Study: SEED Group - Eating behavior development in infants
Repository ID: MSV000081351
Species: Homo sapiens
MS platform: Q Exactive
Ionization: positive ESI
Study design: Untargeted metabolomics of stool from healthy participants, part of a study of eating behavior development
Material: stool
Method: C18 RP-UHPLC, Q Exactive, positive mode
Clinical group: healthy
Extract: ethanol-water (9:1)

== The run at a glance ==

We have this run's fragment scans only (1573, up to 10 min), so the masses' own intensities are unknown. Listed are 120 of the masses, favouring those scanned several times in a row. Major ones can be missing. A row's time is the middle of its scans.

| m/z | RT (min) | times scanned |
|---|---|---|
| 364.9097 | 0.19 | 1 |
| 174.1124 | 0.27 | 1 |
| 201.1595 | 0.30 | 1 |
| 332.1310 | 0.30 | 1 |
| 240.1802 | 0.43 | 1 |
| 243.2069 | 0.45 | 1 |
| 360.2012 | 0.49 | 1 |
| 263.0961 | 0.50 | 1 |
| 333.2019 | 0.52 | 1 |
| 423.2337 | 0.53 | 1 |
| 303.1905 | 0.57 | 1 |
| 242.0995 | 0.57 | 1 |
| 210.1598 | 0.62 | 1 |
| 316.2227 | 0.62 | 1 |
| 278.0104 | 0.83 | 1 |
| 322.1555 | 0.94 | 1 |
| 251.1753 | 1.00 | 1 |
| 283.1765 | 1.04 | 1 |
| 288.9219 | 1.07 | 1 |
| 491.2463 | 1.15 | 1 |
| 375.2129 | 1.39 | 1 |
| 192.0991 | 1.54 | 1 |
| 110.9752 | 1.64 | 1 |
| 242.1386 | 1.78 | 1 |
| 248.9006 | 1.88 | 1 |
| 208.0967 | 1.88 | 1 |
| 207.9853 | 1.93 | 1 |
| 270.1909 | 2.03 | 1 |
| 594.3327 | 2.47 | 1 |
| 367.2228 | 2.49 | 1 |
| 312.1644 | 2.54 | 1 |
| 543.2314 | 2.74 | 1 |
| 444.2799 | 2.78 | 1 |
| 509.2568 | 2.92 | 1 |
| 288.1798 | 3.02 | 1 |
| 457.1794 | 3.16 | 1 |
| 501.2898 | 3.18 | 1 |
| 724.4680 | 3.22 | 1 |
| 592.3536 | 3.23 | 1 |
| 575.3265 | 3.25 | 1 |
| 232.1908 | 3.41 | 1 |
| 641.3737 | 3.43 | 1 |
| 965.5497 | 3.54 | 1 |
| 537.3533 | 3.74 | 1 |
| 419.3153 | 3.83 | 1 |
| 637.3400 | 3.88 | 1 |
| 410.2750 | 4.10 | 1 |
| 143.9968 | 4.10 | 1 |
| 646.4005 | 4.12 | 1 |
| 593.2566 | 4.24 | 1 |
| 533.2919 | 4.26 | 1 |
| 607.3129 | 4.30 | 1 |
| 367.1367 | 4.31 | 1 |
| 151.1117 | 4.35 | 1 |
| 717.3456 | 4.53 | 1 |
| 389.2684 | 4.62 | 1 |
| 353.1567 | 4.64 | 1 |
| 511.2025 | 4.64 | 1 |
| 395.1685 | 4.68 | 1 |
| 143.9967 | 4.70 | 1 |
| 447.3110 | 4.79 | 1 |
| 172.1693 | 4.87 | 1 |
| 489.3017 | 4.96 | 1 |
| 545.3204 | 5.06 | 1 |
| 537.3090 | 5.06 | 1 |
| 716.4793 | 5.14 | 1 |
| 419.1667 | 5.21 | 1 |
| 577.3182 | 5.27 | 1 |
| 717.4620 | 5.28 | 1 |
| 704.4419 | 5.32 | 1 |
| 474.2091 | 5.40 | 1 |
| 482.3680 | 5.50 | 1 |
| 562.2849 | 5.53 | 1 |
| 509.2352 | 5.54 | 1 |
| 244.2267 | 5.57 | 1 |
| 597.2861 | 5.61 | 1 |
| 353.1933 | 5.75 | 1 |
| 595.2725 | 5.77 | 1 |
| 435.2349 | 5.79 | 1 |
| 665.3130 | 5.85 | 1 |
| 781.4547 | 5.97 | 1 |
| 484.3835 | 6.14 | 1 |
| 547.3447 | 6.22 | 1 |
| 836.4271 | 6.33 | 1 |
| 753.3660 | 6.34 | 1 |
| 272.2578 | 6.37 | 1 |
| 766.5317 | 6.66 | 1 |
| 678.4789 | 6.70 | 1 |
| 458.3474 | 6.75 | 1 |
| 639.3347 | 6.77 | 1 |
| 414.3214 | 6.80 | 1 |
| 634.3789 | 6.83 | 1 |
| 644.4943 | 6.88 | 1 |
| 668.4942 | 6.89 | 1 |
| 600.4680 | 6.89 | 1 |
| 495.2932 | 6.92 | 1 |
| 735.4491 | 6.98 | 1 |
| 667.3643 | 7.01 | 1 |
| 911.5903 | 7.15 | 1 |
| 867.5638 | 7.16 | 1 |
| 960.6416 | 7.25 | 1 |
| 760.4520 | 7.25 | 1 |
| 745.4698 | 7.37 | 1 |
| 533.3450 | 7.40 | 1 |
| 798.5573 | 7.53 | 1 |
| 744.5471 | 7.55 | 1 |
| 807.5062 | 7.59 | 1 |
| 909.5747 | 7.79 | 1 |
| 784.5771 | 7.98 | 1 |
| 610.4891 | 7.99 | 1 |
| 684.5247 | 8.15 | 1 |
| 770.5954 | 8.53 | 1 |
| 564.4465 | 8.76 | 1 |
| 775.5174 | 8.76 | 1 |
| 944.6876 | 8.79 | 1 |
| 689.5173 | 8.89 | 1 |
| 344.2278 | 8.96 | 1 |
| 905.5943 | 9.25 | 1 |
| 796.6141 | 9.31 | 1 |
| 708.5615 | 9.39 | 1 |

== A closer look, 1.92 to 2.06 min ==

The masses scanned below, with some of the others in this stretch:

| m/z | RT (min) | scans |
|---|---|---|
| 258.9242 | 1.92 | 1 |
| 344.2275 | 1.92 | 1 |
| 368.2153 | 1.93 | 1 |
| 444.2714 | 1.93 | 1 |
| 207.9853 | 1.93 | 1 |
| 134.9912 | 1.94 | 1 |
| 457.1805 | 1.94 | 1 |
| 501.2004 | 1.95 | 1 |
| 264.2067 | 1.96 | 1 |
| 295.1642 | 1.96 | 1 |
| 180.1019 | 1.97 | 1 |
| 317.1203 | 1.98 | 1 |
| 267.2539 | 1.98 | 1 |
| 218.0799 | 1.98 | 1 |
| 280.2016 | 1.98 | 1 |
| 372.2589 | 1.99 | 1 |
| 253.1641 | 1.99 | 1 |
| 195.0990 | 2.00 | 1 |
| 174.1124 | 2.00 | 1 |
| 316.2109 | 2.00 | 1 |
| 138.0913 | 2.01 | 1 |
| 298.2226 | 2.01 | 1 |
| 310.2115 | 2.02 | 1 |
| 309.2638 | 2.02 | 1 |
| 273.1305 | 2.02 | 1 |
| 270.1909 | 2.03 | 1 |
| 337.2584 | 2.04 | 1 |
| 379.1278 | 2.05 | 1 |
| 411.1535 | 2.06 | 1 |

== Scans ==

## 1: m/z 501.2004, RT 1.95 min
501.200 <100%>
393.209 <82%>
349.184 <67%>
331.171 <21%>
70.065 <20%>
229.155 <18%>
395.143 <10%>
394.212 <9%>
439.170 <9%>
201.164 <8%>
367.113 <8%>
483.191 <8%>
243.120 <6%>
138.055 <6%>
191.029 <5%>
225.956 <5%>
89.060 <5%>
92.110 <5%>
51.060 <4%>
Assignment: By mass alone: 138.055 C7H8NO2+, 89.060 C4H9O2+, 70.065 C4H8N+. Candidate ion formulas, none certain: C21H33N4O8S+ 0.18.

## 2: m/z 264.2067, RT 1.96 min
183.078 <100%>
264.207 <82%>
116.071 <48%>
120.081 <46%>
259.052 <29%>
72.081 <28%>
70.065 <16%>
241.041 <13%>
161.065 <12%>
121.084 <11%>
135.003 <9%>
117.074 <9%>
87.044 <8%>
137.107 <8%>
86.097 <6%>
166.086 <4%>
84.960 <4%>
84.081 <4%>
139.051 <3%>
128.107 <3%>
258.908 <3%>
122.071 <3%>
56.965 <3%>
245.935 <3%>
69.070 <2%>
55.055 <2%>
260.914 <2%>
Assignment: By mass alone: 137.107 C8H13N2+, 120.081 C8H10N+, 86.097 C5H12N+, 72.081 C4H10N+, 70.065 C4H8N+.

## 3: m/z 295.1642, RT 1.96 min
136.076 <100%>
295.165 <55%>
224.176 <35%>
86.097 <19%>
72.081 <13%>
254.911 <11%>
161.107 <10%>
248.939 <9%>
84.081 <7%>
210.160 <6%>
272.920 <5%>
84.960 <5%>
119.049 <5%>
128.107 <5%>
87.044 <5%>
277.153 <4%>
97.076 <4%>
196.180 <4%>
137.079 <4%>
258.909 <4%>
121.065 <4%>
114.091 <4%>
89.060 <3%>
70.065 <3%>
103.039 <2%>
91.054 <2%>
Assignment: C15H23N2O4+; most likely C15H22N2O4 as [M+H]+. No structure assigned. Likely class: Carboxylic acids and derivatives.
Peak assignments:
72.081: C4H10N+
84.081: C5H10N+
86.097: C5H12N+
87.044: C4H7O2+
97.076: C5H9N2+
119.049: C8H7O+
128.107: C7H14NO+
136.076: C8H10NO+
161.107: C10H13N2+
295.165: C15H23N2O4+ precursor

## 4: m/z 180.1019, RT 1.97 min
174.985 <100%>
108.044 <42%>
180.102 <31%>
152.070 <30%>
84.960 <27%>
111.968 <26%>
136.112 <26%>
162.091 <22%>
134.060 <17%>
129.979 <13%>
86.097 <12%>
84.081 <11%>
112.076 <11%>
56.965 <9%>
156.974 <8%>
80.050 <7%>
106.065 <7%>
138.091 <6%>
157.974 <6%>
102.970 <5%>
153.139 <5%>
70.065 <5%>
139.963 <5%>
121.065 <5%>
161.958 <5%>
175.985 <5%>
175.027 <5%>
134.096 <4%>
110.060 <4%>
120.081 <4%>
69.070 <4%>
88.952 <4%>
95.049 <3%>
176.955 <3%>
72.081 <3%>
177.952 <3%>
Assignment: C10H14NO2+; most likely C10H13NO2 as [M+H]+. No structure assigned.

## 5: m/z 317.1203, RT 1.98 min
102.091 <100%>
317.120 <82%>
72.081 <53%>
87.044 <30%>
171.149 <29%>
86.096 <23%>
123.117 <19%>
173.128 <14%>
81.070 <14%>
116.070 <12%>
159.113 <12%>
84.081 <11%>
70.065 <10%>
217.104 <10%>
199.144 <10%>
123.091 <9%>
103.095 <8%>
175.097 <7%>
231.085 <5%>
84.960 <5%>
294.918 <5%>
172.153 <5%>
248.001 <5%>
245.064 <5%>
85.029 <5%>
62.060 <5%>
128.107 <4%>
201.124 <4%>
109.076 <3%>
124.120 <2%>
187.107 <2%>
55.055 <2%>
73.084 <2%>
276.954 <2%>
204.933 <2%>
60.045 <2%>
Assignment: By mass alone: 159.113 C7H15N2O2+, 123.117 C9H15+, 123.091 C7H11N2+, 116.070 C5H10NO2+, 102.091 C5H12NO+, 87.044 C4H7O2+, 86.096 C5H12N+, 84.081 C5H10N+, 81.070 C6H9+, 72.081 C4H10N+, 70.065 C4H8N+. Candidate ion formulas, none certain: C10H17N6O6+ 0.12.

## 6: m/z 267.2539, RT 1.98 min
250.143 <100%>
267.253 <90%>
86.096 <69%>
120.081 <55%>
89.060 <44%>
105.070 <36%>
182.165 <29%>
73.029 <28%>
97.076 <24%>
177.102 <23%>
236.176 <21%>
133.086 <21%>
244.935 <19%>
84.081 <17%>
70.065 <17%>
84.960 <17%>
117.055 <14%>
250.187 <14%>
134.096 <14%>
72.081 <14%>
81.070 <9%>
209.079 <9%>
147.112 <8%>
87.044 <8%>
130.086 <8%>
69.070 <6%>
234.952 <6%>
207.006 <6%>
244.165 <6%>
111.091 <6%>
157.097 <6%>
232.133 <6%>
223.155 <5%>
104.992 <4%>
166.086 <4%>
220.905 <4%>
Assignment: Composition C15H31N4+; not identified further. This scan alone may not settle the call.

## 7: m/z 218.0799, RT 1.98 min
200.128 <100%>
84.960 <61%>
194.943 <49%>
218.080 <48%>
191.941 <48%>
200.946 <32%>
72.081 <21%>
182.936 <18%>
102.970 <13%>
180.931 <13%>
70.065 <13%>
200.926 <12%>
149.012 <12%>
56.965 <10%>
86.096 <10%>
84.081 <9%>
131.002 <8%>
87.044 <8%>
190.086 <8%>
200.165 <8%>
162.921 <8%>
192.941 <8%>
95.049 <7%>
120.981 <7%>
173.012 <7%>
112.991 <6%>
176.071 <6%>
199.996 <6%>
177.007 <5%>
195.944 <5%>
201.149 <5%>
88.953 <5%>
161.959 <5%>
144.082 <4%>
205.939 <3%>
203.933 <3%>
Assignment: By mass alone: 95.049 C6H7O+, 87.044 C4H7O2+, 84.081 C5H10N+, 72.081 C4H10N+, 70.065 C4H8N+.

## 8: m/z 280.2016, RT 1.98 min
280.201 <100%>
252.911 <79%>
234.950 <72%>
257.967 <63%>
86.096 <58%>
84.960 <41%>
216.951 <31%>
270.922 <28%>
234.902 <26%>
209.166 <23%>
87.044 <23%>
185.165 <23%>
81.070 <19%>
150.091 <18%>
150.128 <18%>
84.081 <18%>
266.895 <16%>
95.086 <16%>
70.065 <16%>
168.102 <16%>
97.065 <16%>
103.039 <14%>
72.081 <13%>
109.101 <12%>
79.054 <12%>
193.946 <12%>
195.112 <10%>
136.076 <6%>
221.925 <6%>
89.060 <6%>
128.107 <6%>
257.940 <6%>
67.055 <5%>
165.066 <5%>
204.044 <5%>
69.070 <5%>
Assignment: By mass alone: 168.102 C9H14NO2+, 150.128 C10H16N+, 150.091 C9H12NO+, 136.076 C8H10NO+, 128.107 C7H14NO+, 109.101 C8H13+, 97.065 C6H9O+, 95.086 C7H11+, 89.060 C4H9O2+, 87.044 C4H7O2+, 86.096 C5H12N+, 84.081 C5H10N+, 81.070 C6H9+, 79.054 C6H7+, 72.081 C4H10N+, 70.065 C4H8N+, 69.070 C5H9+, 67.055 C5H7+.

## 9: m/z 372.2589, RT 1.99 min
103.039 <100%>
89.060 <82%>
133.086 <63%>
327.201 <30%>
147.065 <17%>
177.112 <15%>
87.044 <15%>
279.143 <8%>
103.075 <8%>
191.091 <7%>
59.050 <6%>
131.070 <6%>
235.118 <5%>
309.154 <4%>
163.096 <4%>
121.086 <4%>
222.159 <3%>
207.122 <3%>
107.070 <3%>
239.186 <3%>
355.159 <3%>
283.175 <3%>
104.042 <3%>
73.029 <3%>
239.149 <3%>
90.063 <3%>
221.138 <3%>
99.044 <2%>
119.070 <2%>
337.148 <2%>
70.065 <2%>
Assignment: C16H38NO8+; most likely C16H34O8 as [M+NH4]+. No structure assigned.
Chance of each structure for C16H34O8 [M+NH4]+:
CCOCCOCCOCCOCCOCCOCCOCCO, p=0.13
not listed, p=0.87
Peak assignments:
59.050: C3H7O+
87.044: C4H7O2+
89.060: C4H9O2+
103.039: C4H7O3+
103.075: C5H11O2+
131.070: C6H11O3+
147.065: C6H11O4+
177.112: C8H17O4+
191.091: C8H15O5+
327.201: C14H31O8+ (C2H7N lost)

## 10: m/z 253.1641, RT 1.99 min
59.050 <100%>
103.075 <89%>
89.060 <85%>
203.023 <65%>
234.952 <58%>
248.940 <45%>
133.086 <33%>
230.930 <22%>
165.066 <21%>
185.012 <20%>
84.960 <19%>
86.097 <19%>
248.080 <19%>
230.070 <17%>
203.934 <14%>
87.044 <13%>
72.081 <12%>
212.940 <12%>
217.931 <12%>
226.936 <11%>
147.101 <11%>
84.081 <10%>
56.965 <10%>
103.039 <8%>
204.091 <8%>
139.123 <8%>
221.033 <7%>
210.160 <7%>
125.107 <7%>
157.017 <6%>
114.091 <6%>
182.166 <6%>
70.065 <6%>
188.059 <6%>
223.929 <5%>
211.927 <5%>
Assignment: By mass alone: 147.101 C7H15O3+, 139.123 C8H15N2+, 125.107 C7H13N2+, 114.091 C6H12NO+, 103.075 C5H11O2+, 89.060 C4H9O2+, 86.097 C5H12N+, 84.081 C5H10N+, 72.081 C4H10N+, 70.065 C4H8N+, 59.050 C3H7O+.

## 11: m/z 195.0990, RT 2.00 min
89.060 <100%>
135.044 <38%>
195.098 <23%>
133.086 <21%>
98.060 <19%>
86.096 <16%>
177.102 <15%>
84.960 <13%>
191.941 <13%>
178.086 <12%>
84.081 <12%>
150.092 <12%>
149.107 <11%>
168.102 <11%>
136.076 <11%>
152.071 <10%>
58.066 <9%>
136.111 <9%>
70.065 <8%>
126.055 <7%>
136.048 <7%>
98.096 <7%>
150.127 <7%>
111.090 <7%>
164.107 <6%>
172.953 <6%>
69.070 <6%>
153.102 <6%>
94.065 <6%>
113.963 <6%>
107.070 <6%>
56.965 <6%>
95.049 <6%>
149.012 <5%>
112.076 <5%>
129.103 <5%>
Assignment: By mass alone: 152.071 C8H10NO2+, 150.092 C9H12NO+, 149.107 C9H13N2+, 136.076 C8H10NO+, 126.055 C6H8NO2+, 107.070 C4H11O3+, 89.060 C4H9O2+, 86.096 C5H12N+, 84.081 C5H10N+, 70.065 C4H8N+, 69.070 C5H9+, 58.066 C3H8N+.

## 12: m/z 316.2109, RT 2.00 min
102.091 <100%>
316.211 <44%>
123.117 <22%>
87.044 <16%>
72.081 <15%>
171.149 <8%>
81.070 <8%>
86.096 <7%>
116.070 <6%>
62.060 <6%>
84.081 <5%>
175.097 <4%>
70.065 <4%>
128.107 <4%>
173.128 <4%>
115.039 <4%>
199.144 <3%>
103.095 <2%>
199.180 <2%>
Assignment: C16H30NO5+; most likely C16H29NO5 as [M+H]+. No structure assigned. This scan alone may not settle the call.
Chance of each structure for C16H29NO5 [M+H]+:
COC(=O)CCC(=O)OCCN1C(C)(C)CC(O)CC1(C)C, p=0.40
C=C(CC(=O)OC)OOCCN1C(C)(C)CC(O)CC1(C)C, p=0.05
COC(=O)CCC(=O)OCCN1C(C)(C)CCC(O)C1(C)C, p=0.03
not listed, p=0.52
Peak assignments:
62.060: C2H8NO+
70.065: C4H8N+
72.081: C4H10N+
81.070: C6H9+
84.081: C5H10N+
86.096: C5H12N+
87.044: C4H7O2+
102.091: C5H12NO+
116.070: C5H10NO2+
123.117: C9H15+
175.097: C8H15O4+
316.211: C16H30NO5+ precursor

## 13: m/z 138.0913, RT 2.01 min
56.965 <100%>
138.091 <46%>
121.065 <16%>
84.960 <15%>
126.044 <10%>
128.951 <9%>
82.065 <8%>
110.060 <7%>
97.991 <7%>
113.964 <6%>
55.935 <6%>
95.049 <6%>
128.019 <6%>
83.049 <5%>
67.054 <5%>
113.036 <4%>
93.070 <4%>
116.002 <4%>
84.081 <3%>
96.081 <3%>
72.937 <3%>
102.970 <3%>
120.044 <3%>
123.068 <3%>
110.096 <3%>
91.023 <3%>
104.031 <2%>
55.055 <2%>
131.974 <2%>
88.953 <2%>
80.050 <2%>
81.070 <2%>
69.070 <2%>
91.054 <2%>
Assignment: Composition C8H12NO+; not identified further. Much of the strong signal is not assigned to this ion.

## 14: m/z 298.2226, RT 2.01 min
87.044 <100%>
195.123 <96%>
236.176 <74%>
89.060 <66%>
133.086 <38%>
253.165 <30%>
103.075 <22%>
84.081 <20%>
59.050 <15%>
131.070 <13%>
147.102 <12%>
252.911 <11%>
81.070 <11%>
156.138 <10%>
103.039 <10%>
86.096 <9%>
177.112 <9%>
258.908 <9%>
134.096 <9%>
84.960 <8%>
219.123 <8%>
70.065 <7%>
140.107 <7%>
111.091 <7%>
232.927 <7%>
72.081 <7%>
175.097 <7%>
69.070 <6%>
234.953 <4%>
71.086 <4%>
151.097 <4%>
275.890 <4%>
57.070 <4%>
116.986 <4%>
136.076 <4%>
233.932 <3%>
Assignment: Neutral losses: C2H7N to 253.165. By mass alone: 111.091 C6H11N2+, 89.060 C4H9O2+, 87.044 C4H7O2+, 86.096 C5H12N+, 84.081 C5H10N+, 81.070 C6H9+, 72.081 C4H10N+, 70.065 C4H8N+, 69.070 C5H9+, 59.050 C3H7O+.

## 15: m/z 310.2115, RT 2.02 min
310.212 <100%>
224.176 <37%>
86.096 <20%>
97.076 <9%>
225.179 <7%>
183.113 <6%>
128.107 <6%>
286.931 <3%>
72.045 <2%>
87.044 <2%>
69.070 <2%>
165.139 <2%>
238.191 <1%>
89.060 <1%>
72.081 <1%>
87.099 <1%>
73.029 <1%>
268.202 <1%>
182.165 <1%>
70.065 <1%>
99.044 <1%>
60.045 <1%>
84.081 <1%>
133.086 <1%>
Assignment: C16H28N3O3+; most likely C16H27N3O3 as [M+H]+. No structure assigned. This scan alone may not settle the call.
Peak assignments:
69.070: C5H9+
72.045: C3H6NO+
86.096: C5H12N+
87.044: C4H7O2+
97.076: C5H9N2+
128.107: C7H14NO+
165.139: C10H17N2+
183.113: C9H15N2O2+
224.176: C12H22N3O+ (C4H6O2 lost)
310.212: C16H28N3O3+ precursor

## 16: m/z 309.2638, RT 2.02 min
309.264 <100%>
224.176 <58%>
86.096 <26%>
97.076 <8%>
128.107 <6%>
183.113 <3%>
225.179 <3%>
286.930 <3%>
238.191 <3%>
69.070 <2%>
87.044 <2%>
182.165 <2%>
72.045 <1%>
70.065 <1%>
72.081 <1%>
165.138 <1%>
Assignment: By mass alone: 128.107 C7H14NO+, 97.076 C5H9N2+, 86.096 C5H12N+. Candidate ion formulas, none certain: C17H33N4O+ 0.08.

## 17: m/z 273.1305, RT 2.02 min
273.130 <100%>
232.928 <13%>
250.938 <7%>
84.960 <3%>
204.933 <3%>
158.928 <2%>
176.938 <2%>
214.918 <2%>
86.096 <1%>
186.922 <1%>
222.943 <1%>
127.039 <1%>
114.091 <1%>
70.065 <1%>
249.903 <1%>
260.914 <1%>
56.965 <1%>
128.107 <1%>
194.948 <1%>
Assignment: Reads as inorganic or metal-containing ion.

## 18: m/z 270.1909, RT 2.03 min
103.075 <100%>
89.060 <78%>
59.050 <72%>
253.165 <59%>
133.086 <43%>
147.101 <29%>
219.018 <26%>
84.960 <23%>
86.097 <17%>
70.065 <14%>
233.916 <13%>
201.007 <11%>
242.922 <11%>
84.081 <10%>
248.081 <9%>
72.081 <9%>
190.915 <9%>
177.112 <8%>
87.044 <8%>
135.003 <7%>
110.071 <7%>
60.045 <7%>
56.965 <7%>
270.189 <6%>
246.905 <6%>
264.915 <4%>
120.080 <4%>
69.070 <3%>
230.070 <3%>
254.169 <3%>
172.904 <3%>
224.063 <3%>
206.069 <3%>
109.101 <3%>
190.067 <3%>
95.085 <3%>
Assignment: Likely 2,5,8,11,14-Pentaoxahexadecan-16-ol, COCCOCCOCCOCCOCCO (C11H24O6, [M+NH4]+). Likely class: Organooxygen compounds.
Chance of each structure for C11H24O6 [M+NH4]+:
2,5,8,11,14-Pentaoxahexadecan-16-ol, COCCOCCOCCOCCOCCO, p=0.90
not listed, p=0.10
Peak assignments:
59.050: C3H7O+
87.044: C4H7O2+
89.060: C4H9O2+
103.075: C5H11O2+
147.101: C7H15O3+
177.112: C8H17O4+
253.165: C11H25O6+ (NH3 lost)
270.189: C11H28NO6+ precursor

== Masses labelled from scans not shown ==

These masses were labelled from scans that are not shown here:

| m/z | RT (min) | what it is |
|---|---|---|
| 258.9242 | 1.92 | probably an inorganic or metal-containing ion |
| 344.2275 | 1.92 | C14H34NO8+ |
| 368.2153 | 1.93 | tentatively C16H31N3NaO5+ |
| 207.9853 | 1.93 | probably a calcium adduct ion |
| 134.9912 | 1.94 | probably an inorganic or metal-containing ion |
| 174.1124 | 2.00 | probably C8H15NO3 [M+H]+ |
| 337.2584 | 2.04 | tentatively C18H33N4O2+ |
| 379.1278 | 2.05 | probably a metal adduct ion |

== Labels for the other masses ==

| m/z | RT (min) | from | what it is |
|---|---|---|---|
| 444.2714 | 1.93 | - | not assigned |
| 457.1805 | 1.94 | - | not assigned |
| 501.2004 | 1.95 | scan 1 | not assigned |
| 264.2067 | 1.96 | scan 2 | not assigned |
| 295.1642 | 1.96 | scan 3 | probably C15H22N2O4 [M+H]+ |
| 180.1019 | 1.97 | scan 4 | probably C10H13NO2 [M+H]+ |
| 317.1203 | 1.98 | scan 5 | not assigned |
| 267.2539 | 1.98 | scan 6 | probably C15H31N4+ |
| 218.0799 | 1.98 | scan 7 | not assigned |
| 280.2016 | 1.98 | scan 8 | not assigned |
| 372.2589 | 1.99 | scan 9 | probably C16H34O8 [M+NH4]+ |
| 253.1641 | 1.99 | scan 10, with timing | probably [M+H]+ of the molecule that gives 270.1909 (likely 2,5,8,11,14-Pentaoxahexadecan-16-ol), usually a lab contaminant |
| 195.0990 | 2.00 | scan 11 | not assigned |
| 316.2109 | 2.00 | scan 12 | probably C16H29NO5 [M+H]+ |
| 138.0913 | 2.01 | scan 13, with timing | probably [M+H-2H2O]+ of the molecule that gives 174.1124 (C8H15NO3) |
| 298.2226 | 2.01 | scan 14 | not assigned |
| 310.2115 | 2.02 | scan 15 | probably C16H27N3O3 [M+H]+ |
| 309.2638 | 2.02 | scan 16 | not assigned |
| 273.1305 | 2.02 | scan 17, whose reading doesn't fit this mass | not assigned |
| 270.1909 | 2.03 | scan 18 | likely 2,5,8,11,14-Pentaoxahexadecan-16-ol, C11H24O6 [M+NH4]+, usually a lab contaminant |
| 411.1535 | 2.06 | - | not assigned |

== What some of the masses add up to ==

- At 2.00 min, 2 masses probably come from one molecule, C8H15NO3: 174.1124 [M+H]+ and 138.0913 [M+H-2H2O]+.
- At 2.03 min, 2 masses probably come from one molecule, likely 2,5,8,11,14-Pentaoxahexadecan-16-ol (C11H24O6), usually a lab contaminant: 270.1909 [M+NH4]+ and 253.1641 [M+H]+.